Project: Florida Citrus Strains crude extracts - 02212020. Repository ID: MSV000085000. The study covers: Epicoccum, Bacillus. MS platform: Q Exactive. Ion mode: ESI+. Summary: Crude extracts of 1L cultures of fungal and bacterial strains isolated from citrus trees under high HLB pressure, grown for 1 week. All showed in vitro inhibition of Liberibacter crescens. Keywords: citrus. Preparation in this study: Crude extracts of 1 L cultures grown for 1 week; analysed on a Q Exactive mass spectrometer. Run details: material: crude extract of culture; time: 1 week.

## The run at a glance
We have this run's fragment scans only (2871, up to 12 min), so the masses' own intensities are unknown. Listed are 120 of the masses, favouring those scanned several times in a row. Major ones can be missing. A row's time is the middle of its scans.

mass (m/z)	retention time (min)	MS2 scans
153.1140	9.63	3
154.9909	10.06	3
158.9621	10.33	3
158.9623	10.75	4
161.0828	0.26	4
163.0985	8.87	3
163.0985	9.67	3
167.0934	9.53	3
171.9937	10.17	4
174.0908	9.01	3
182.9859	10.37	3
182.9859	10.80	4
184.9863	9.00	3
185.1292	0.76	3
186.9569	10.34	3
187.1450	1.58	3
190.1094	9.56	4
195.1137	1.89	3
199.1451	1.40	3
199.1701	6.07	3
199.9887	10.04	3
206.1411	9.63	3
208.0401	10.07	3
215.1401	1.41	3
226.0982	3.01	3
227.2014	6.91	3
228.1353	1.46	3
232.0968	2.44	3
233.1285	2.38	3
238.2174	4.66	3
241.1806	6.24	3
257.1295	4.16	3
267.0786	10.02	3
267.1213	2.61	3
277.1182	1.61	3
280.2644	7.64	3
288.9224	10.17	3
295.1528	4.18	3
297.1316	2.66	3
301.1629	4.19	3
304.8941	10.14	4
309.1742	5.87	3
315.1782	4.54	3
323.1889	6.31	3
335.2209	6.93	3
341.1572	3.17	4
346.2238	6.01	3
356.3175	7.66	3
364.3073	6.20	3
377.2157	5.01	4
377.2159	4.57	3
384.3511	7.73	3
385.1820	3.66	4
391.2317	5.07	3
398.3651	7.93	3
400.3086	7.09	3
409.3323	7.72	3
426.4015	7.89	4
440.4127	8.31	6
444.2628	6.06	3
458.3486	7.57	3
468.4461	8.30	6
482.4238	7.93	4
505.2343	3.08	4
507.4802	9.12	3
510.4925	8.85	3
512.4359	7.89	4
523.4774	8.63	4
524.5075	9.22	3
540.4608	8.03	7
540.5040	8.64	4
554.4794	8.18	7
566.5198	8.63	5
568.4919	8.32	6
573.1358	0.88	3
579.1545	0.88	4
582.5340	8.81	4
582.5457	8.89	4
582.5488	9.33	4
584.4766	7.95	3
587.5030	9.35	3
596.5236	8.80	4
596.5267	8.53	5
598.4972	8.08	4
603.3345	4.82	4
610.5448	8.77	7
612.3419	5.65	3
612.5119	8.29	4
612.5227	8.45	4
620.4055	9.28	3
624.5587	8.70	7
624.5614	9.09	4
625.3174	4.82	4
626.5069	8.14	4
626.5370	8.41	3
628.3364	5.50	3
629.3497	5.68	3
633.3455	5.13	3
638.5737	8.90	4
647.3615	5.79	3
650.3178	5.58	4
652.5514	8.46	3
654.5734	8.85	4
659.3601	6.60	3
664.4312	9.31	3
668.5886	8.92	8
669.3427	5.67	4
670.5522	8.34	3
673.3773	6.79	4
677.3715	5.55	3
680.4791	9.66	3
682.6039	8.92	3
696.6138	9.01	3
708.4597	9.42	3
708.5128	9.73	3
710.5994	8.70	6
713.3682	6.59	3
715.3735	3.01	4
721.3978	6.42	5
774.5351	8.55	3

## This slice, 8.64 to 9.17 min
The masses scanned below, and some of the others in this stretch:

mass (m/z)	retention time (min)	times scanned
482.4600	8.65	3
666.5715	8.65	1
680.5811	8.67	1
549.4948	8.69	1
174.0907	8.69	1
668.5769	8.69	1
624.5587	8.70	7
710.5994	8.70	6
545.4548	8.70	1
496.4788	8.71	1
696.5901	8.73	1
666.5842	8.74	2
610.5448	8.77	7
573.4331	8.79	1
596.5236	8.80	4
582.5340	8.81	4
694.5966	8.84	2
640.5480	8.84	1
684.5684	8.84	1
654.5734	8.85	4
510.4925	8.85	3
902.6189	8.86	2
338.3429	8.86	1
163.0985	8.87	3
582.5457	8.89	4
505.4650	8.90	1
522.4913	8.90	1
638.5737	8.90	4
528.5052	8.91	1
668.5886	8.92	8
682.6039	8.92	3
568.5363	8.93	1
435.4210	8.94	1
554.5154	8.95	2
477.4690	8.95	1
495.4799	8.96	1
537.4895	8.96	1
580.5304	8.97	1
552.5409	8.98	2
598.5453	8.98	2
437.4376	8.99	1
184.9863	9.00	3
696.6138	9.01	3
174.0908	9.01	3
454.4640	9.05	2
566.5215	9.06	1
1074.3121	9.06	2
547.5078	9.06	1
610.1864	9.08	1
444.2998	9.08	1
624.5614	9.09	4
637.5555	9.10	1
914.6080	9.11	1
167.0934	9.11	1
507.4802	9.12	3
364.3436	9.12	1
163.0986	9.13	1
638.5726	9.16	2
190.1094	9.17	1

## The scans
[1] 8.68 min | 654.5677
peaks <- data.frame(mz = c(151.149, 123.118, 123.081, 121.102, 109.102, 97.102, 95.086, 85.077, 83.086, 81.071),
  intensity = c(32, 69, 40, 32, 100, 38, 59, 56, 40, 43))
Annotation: Likely formula C39H72O6 ([M+NH4]+, ion C39H76NO6+). Confidence 0.99.
Peak assignments:
- m/z 81.071 C6H9+
- m/z 83.086 C6H11+
- m/z 95.086 C7H11+
- m/z 97.102 C7H13+
- m/z 109.102 C8H13+
- m/z 121.102 C9H13+
- m/z 123.081 C8H11O+
- m/z 123.118 C9H15+
- m/z 151.149 C11H19+

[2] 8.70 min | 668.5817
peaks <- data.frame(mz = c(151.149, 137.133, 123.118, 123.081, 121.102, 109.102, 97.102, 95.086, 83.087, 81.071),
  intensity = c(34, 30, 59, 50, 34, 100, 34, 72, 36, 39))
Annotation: Fragments with one fitting formula: 151.149 C11H19+, 137.133 C10H17+, 123.118 C9H15+, 123.081 C8H11O+, 121.102 C9H13+, 109.102 C8H13+, 97.102 C7H13+, 95.086 C7H11+, 83.087 C6H11+, 81.071 C6H9+. Formula: undetermined. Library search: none.

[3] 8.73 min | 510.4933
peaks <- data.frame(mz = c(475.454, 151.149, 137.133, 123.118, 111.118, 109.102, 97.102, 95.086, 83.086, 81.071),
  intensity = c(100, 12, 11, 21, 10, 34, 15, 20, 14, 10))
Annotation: Fragments with one fitting formula: 151.149 C11H19+, 137.133 C10H17+, 123.118 C9H15+, 111.118 C8H15+, 109.102 C8H13+, 97.102 C7H13+, 95.086 C7H11+, 83.086 C6H11+, 81.071 C6H9+. Formula: undetermined. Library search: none.

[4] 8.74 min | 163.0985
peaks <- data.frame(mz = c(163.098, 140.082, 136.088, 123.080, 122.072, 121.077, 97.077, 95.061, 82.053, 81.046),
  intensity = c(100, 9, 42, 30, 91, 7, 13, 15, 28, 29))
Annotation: Ion formula C8H11N4+; adduct and structure open. Confidence 1.00.
Peak assignments:
- m/z 81.046 C4H5N2+ (loss of C4H6N2)
- m/z 95.061 C5H7N2+ (loss of C3H4N2)
- m/z 97.077 C5H9N2+ (loss of C3H2N2)
- m/z 121.077 C7H9N2+ (loss of CH2N2)
- m/z 122.072 C6H8N3+ (loss of C2H3N)
- m/z 123.080 C6H9N3+•
- m/z 136.088 C7H10N3+ (loss of HCN)
- m/z 163.098 precursor

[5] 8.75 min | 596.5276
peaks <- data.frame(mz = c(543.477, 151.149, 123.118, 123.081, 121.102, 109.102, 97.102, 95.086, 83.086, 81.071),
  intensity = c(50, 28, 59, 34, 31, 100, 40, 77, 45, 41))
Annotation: Likely formula C36H66O5 ([M+NH4]+, ion C36H70NO5+). Confidence 0.98.
Peak assignments:
- m/z 81.071 C6H9+
- m/z 83.086 C6H11+
- m/z 95.086 C7H11+
- m/z 97.102 C7H13+
- m/z 109.102 C8H13+
- m/z 121.102 C9H13+
- m/z 123.081 C8H11O+
- m/z 123.118 C9H15+
- m/z 151.149 C11H19+

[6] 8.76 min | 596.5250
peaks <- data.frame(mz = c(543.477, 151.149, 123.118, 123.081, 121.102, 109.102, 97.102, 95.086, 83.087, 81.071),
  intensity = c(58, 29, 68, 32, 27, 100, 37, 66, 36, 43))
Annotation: Likely formula C36H66O5 ([M+NH4]+, ion C36H70NO5+). Confidence 0.98.
Peak assignments:
- m/z 81.071 C6H9+
- m/z 83.087 C6H11+
- m/z 95.086 C7H11+
- m/z 97.102 C7H13+
- m/z 109.102 C8H13+
- m/z 121.102 C9H13+
- m/z 123.081 C8H11O+
- m/z 123.118 C9H15+
- m/z 151.149 C11H19+

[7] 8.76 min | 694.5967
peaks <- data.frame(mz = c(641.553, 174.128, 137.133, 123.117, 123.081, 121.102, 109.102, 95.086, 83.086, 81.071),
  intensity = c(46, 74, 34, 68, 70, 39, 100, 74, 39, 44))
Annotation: Fragments with one fitting formula: 174.128 C12H16N+, 137.133 C10H17+, 123.117 C9H15+, 123.081 C8H11O+, 121.102 C9H13+, 109.102 C8H13+, 95.086 C7H11+, 83.086 C6H11+, 81.071 C6H9+. Formula: undetermined. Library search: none.

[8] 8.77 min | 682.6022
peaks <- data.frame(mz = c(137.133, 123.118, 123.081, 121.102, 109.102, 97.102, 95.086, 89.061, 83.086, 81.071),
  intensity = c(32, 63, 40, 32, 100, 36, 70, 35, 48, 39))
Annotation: Fragments with one fitting formula: 137.133 C10H17+, 123.118 C9H15+, 123.081 C8H11O+, 121.102 C9H13+, 109.102 C8H13+, 97.102 C7H13+, 95.086 C7H11+, 89.061 C4H9O2+, 83.086 C6H11+, 81.071 C6H9+. Formula: undetermined. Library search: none.

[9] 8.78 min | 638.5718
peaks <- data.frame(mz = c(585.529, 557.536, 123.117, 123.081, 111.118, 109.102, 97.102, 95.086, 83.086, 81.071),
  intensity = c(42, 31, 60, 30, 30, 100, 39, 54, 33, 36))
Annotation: Likely formula C39H72O5 ([M+NH4]+, ion C39H76NO5+). Confidence 0.96.
Peak assignments:
- m/z 81.071 C6H9+
- m/z 83.086 C6H11+
- m/z 95.086 C7H11+
- m/z 97.102 C7H13+
- m/z 109.102 C8H13+
- m/z 111.118 C8H15+
- m/z 123.081 C8H11O+
- m/z 123.117 C9H15+
- m/z 585.529 C39H69O3+ (loss of 2 H2O + NH3)

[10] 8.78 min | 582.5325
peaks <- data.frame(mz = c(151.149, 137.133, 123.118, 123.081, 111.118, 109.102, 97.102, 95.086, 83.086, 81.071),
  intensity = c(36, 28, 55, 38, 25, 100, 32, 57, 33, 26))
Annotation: Fragments with one fitting formula: 151.149 C11H19+, 137.133 C10H17+, 123.118 C9H15+, 123.081 C8H11O+, 111.118 C8H15+, 109.102 C8H13+, 97.102 C7H13+, 95.086 C7H11+, 83.086 C6H11+, 81.071 C6H9+. Formula: undetermined. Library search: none.

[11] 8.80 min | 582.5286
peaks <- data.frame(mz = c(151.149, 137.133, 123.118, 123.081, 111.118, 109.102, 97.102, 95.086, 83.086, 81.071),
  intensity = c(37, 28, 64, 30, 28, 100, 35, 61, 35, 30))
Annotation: Fragments with one fitting formula: 151.149 C11H19+, 137.133 C10H17+, 123.118 C9H15+, 123.081 C8H11O+, 111.118 C8H15+, 109.102 C8H13+, 97.102 C7H13+, 95.086 C7H11+, 83.086 C6H11+, 81.071 C6H9+. Ranked ion formulas (unconfirmed): C39H68NO2+ 0.38. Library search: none.

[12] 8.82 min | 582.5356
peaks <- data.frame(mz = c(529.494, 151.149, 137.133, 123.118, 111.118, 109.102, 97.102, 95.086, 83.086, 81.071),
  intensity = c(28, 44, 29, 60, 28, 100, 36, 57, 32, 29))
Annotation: Fragments with one fitting formula: 151.149 C11H19+, 137.133 C10H17+, 123.118 C9H15+, 111.118 C8H15+, 109.102 C8H13+, 97.102 C7H13+, 95.086 C7H11+, 83.086 C6H11+, 81.071 C6H9+. Formula: undetermined. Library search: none.

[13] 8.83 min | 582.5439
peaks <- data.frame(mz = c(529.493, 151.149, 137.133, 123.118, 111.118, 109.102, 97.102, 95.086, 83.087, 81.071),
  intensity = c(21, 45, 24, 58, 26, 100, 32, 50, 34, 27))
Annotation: Fragments with one fitting formula: 151.149 C11H19+, 137.133 C10H17+, 123.118 C9H15+, 111.118 C8H15+, 109.102 C8H13+, 97.102 C7H13+, 95.086 C7H11+, 83.087 C6H11+, 81.071 C6H9+. Formula: undetermined. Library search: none.

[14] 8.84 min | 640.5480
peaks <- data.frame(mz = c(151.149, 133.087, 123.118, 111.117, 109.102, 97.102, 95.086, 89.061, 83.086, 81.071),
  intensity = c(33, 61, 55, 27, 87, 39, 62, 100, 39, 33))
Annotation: Fragments with one fitting formula: 151.149 C11H19+, 133.087 C6H13O3+, 123.118 C9H15+, 111.117 C8H15+, 109.102 C8H13+, 97.102 C7H13+, 95.086 C7H11+, 89.061 C4H9O2+, 83.086 C6H11+, 81.071 C6H9+. Formula: undetermined. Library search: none.

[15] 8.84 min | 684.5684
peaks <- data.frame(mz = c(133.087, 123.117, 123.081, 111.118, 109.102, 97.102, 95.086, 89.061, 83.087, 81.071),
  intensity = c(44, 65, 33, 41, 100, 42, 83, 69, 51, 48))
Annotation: Fragments with one fitting formula: 133.087 C6H13O3+, 123.117 C9H15+, 123.081 C8H11O+, 111.118 C8H15+, 109.102 C8H13+, 97.102 C7H13+, 95.086 C7H11+, 89.061 C4H9O2+, 81.071 C6H9+. Formula: undetermined. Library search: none.

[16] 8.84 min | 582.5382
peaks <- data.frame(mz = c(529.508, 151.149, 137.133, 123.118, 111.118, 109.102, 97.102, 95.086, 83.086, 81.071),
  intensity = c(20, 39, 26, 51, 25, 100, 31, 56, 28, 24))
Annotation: Fragments with one fitting formula: 151.149 C11H19+, 137.133 C10H17+, 123.118 C9H15+, 111.118 C8H15+, 109.102 C8H13+, 97.102 C7H13+, 95.086 C7H11+, 83.086 C6H11+, 81.071 C6H9+. Formula: undetermined. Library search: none.

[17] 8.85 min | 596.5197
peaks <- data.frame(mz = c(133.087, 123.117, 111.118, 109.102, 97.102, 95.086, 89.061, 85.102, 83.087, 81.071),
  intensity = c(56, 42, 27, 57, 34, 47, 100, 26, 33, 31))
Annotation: Fragments with one fitting formula: 133.087 C6H13O3+, 123.117 C9H15+, 111.118 C8H15+, 109.102 C8H13+, 97.102 C7H13+, 95.086 C7H11+, 89.061 C4H9O2+, 85.102 C6H13+, 83.087 C6H11+, 81.071 C6H9+. Formula: undetermined. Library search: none.

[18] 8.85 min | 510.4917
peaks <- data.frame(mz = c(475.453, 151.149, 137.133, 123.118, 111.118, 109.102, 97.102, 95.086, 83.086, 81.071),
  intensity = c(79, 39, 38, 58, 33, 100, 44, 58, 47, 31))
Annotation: Ranked ion formulas (unconfirmed): C32H64NO3+ 0.66. If C32H64NO3+: assigned ions: 475.453 C32H59O2+, 151.149 C11H19+, 137.133 C10H17+, 123.118 C9H15+, 111.118 C8H15+, 109.102 C8H13+, 97.102 C7H13+, 95.086 C7H11+, 83.086 C6H11+, 81.071 C6H9+. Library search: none.

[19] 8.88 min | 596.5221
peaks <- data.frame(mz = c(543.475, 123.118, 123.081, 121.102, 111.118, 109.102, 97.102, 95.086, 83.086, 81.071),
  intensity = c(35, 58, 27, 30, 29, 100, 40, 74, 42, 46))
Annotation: Fragments with one fitting formula: 123.118 C9H15+, 123.081 C8H11O+, 121.102 C9H13+, 111.118 C8H15+, 109.102 C8H13+, 97.102 C7H13+, 95.086 C7H11+, 83.086 C6H11+, 81.071 C6H9+. Formula: undetermined. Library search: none.

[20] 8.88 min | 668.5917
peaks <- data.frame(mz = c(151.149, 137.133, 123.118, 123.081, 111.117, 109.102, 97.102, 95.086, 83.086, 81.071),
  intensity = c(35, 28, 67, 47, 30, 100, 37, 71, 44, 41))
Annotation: Fragments with one fitting formula: 151.149 C11H19+, 137.133 C10H17+, 123.118 C9H15+, 123.081 C8H11O+, 111.117 C8H15+, 109.102 C8H13+, 97.102 C7H13+, 95.086 C7H11+, 83.086 C6H11+. Formula: undetermined. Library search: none.

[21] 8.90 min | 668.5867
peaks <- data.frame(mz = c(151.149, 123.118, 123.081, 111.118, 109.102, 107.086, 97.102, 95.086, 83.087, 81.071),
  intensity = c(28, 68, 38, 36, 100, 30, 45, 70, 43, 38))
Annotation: Ranked ion formulas (unconfirmed): C40H78NO6+ 0.55. The first would be C40H74O6 as [M+NH4]+. If C40H78NO6+: assigned ions: 151.149 C11H19+, 123.118 C9H15+, 123.081 C8H11O+, 111.118 C8H15+, 109.102 C8H13+, 107.086 C8H11+, 97.102 C7H13+, 95.086 C7H11+, 83.087 C6H11+, 81.071 C6H9+. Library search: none.

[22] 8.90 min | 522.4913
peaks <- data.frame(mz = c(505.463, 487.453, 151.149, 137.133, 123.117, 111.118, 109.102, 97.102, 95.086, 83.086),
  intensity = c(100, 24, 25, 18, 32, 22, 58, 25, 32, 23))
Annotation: Losses from the precursor: H2O + NH3 to 487.453. Ranked ion formulas (unconfirmed): C33H64NO3+ 0.83. If C33H64NO3+: assigned product ions: 505.463 C33H61O3+, 487.453 C33H59O2+, 151.149 C11H19+, 137.133 C10H17+, 123.117 C9H15+, 111.118 C8H15+, 109.102 C8H13+, 97.102 C7H13+, 95.086 C7H11+, 83.086 C6H11+. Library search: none.

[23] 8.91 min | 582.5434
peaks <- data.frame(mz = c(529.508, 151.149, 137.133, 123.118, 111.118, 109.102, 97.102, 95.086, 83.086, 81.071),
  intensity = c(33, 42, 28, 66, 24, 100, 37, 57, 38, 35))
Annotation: Fragments with one fitting formula: 151.149 C11H19+, 137.133 C10H17+, 123.118 C9H15+, 111.118 C8H15+, 109.102 C8H13+, 97.102 C7H13+, 95.086 C7H11+, 83.086 C6H11+, 81.071 C6H9+. Formula: undetermined. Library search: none.

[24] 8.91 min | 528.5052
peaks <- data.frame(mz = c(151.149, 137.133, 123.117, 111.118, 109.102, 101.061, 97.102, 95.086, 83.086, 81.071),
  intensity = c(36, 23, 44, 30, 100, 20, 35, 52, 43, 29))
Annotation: Fragments with one fitting formula: 151.149 C11H19+, 137.133 C10H17+, 123.117 C9H15+, 111.118 C8H15+, 109.102 C8H13+, 101.061 C5H9O2+, 97.102 C7H13+, 95.086 C7H11+, 83.086 C6H11+, 81.071 C6H9+. Formula: undetermined. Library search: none.

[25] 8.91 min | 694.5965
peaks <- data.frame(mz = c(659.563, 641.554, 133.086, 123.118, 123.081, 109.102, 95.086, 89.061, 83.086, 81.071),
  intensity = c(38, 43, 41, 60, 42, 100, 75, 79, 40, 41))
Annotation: Fragments with one fitting formula: 133.086 C6H13O3+, 123.118 C9H15+, 123.081 C8H11O+, 109.102 C8H13+, 95.086 C7H11+, 89.061 C4H9O2+, 83.086 C6H11+, 81.071 C6H9+. Formula: undetermined. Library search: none.

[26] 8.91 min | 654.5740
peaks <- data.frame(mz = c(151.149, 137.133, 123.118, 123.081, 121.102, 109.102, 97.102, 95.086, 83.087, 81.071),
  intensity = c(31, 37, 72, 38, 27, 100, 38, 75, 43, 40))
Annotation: Fragments with one fitting formula: 151.149 C11H19+, 137.133 C10H17+, 123.118 C9H15+, 123.081 C8H11O+, 121.102 C9H13+, 109.102 C8H13+, 97.102 C7H13+, 95.086 C7H11+, 83.087 C6H11+, 81.071 C6H9+. Formula: undetermined. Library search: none.

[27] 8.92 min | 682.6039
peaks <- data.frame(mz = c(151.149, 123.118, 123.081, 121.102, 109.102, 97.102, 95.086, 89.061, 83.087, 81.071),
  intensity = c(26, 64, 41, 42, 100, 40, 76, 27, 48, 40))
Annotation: Fragments with one fitting formula: 151.149 C11H19+, 123.118 C9H15+, 123.081 C8H11O+, 121.102 C9H13+, 109.102 C8H13+, 97.102 C7H13+, 95.086 C7H11+, 89.061 C4H9O2+, 83.087 C6H11+, 81.071 C6H9+. Formula: undetermined. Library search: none.

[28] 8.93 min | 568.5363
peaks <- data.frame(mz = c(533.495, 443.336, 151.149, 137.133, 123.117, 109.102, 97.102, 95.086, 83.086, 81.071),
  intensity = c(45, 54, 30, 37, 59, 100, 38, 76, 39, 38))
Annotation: Fragments with one fitting formula: 151.149 C11H19+, 137.133 C10H17+, 123.117 C9H15+, 109.102 C8H13+, 97.102 C7H13+, 95.086 C7H11+, 83.086 C6H11+, 81.071 C6H9+. Formula: undetermined. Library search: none.

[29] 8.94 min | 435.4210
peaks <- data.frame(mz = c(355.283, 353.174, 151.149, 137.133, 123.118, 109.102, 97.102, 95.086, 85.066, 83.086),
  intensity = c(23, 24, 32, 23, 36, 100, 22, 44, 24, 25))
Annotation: Ion formula C29H55O2+; adduct and structure open. Confidence 0.96.
Peak assignments:
- m/z 83.086 C6H11+
- m/z 85.066 C5H9O+
- m/z 95.086 C7H11+
- m/z 97.102 C7H13+
- m/z 109.102 C8H13+
- m/z 123.118 C9H15+
- m/z 137.133 C10H17+
- m/z 151.149 C11H19+

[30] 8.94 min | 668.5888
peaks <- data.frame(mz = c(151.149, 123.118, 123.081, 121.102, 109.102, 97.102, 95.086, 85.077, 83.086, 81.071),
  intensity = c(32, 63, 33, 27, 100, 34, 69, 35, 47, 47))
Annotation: Fragments with one fitting formula: 151.149 C11H19+, 123.118 C9H15+, 123.081 C8H11O+, 121.102 C9H13+, 109.102 C8H13+, 97.102 C7H13+, 95.086 C7H11+, 85.077 C4H9N2+, 83.086 C6H11+, 81.071 C6H9+. Formula: undetermined. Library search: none.

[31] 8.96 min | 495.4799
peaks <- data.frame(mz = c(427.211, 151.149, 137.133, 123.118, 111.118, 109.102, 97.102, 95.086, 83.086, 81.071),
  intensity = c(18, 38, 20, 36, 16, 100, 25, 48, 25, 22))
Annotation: Ion formula probably C32H63O3+. This ion alone may not settle the call. Confidence 0.64.
Peak assignments:
- m/z 81.071 C6H9+
- m/z 83.086 C6H11+
- m/z 95.086 C7H11+
- m/z 97.102 C7H13+
- m/z 109.102 C8H13+
- m/z 111.118 C8H15+
- m/z 123.118 C9H15+
- m/z 137.133 C10H17+
- m/z 151.149 C11H19+

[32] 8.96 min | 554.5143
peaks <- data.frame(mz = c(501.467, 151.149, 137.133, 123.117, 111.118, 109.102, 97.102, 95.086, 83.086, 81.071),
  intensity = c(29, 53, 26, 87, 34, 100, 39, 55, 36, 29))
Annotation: Likely formula C34H64O4 ([M+NH4]+, ion C34H68NO4+). Confidence 0.82.
Peak assignments:
- m/z 81.071 C6H9+
- m/z 83.086 C6H11+
- m/z 95.086 C7H11+
- m/z 97.102 C7H13+
- m/z 109.102 C8H13+
- m/z 111.118 C8H15+
- m/z 123.117 C9H15+
- m/z 137.133 C10H17+
- m/z 151.149 C11H19+
- m/z 501.467 C34H61O2+ (loss of 2 H2O + NH3)

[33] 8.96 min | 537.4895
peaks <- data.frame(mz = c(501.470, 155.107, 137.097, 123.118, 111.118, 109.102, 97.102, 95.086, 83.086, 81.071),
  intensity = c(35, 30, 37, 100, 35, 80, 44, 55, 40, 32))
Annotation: Appears at about the same time as scan 32, and together they fit one molecule, C34H64O4, as [M+NH4]+ there and [M+H]+ here. So this ion is probably C34H65O4+.
Peak assignments:
- m/z 81.071 C6H9+
- m/z 83.086 C6H11+
- m/z 95.086 C7H11+
- m/z 97.102 C7H13+
- m/z 109.102 C8H13+
- m/z 111.118 C8H15+
- m/z 123.118 C9H15+
- m/z 137.097 C9H13O+
- m/z 155.107 C9H15O2+
- m/z 501.470 C34H61O2+ (loss of 2 H2O)

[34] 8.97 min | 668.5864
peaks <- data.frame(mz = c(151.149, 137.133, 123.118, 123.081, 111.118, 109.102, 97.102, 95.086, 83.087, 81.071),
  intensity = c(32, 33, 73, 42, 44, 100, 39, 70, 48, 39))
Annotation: Ranked ion formulas (unconfirmed): C40H78NO6+ 0.62. The first would be C40H74O6 as [M+NH4]+. If C40H78NO6+: fragments: 151.149 C11H19+, 137.133 C10H17+, 123.118 C9H15+, 123.081 C8H11O+, 111.118 C8H15+, 109.102 C8H13+, 97.102 C7H13+, 95.086 C7H11+, 83.087 C6H11+, 81.071 C6H9+. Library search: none.

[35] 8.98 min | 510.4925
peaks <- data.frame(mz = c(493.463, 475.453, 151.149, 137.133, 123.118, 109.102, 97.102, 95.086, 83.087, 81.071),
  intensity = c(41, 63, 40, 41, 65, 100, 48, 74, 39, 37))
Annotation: Fragments with one fitting formula: 151.149 C11H19+, 137.133 C10H17+, 123.118 C9H15+, 109.102 C8H13+, 97.102 C7H13+, 95.086 C7H11+, 83.087 C6H11+, 81.071 C6H9+. Formula: undetermined. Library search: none.

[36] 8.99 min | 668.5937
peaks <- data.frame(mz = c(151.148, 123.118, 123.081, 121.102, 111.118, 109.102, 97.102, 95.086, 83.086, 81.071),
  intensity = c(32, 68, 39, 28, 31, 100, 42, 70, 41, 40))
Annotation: Fragments with one fitting formula: 151.148 C11H19+, 123.118 C9H15+, 123.081 C8H11O+, 121.102 C9H13+, 111.118 C8H15+, 109.102 C8H13+, 97.102 C7H13+, 95.086 C7H11+, 83.086 C6H11+, 81.071 C6H9+. Formula: undetermined. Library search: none.

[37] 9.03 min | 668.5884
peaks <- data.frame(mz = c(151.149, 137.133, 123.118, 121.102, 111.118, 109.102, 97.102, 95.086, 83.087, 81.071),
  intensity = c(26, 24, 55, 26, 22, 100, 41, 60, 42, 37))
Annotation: Fragments with one fitting formula: 151.149 C11H19+, 137.133 C10H17+, 123.118 C9H15+, 121.102 C9H13+, 111.118 C8H15+, 109.102 C8H13+, 97.102 C7H13+, 95.086 C7H11+, 83.087 C6H11+, 81.071 C6H9+. Formula: undetermined. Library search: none.

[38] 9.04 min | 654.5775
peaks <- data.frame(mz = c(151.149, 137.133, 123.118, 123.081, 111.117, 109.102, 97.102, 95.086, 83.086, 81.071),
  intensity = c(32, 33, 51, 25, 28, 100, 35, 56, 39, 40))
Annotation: Fragments with one fitting formula: 151.149 C11H19+, 137.133 C10H17+, 123.118 C9H15+, 123.081 C8H11O+, 111.117 C8H15+, 109.102 C8H13+, 97.102 C7H13+, 95.086 C7H11+, 83.086 C6H11+, 81.071 C6H9+. Formula: undetermined. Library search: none.

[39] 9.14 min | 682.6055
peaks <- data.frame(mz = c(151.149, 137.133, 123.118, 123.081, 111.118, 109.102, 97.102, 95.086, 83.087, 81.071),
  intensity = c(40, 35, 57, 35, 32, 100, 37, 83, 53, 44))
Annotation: Fragments with one fitting formula: 151.149 C11H19+, 137.133 C10H17+, 123.118 C9H15+, 123.081 C8H11O+, 111.118 C8H15+, 109.102 C8H13+, 97.102 C7H13+, 95.086 C7H11+, 83.087 C6H11+, 81.071 C6H9+. Formula: undetermined. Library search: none.

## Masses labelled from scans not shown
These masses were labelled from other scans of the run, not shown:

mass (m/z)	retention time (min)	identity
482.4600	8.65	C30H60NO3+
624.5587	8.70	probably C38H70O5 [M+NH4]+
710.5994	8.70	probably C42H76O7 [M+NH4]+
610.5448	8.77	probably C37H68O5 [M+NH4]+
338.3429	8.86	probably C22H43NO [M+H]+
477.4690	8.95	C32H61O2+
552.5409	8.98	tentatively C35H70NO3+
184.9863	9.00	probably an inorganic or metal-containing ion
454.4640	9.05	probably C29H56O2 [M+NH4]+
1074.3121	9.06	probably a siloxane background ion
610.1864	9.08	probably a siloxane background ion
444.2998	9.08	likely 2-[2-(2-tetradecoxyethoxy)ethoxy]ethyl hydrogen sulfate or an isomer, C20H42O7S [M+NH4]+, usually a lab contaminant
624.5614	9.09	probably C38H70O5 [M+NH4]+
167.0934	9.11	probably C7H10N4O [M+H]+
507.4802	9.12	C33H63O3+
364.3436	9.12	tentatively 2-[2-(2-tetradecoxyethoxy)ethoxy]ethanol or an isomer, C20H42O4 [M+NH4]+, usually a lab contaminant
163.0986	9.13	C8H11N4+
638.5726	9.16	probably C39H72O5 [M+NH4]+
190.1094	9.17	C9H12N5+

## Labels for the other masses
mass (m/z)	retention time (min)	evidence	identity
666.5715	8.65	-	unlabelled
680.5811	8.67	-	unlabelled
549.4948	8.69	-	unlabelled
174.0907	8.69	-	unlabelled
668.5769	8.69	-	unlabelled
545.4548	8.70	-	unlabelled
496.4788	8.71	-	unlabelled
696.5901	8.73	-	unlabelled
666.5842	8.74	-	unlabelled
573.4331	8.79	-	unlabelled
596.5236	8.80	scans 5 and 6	probably C36H66O5 [M+NH4]+
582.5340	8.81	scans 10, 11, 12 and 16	unlabelled
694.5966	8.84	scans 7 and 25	unlabelled
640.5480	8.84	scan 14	unlabelled
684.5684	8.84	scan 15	unlabelled
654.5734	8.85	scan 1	probably C39H72O6 [M+NH4]+
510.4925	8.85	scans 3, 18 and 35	unlabelled
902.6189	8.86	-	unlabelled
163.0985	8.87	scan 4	C8H11N4+
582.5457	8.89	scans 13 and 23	unlabelled
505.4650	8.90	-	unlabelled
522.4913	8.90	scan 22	unlabelled
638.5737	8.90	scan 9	probably C39H72O5 [M+NH4]+
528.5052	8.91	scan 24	unlabelled
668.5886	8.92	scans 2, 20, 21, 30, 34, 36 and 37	unlabelled
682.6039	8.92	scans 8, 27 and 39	unlabelled
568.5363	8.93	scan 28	unlabelled
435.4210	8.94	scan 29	C29H55O2+
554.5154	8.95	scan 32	probably C34H64O4 [M+NH4]+
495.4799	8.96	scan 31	tentatively C32H63O3+
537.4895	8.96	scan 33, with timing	probably [M+H]+ of the molecule that gives 554.5154 (C34H64O4)
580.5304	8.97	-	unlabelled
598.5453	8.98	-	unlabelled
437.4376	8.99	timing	probably [M+H]+ of the molecule that gives 454.4640 (C29H56O2)
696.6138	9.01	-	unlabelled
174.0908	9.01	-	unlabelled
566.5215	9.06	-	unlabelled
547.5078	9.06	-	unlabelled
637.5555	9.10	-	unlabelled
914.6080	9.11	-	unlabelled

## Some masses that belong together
- At 8.95 min, 2 masses probably come from one molecule, C34H64O4: 554.5154 [M+NH4]+ and 537.4895 [M+H]+.
- At 9.05 min, 2 masses probably come from one molecule, C29H56O2: 454.4640 [M+NH4]+ and 437.4376 [M+H]+.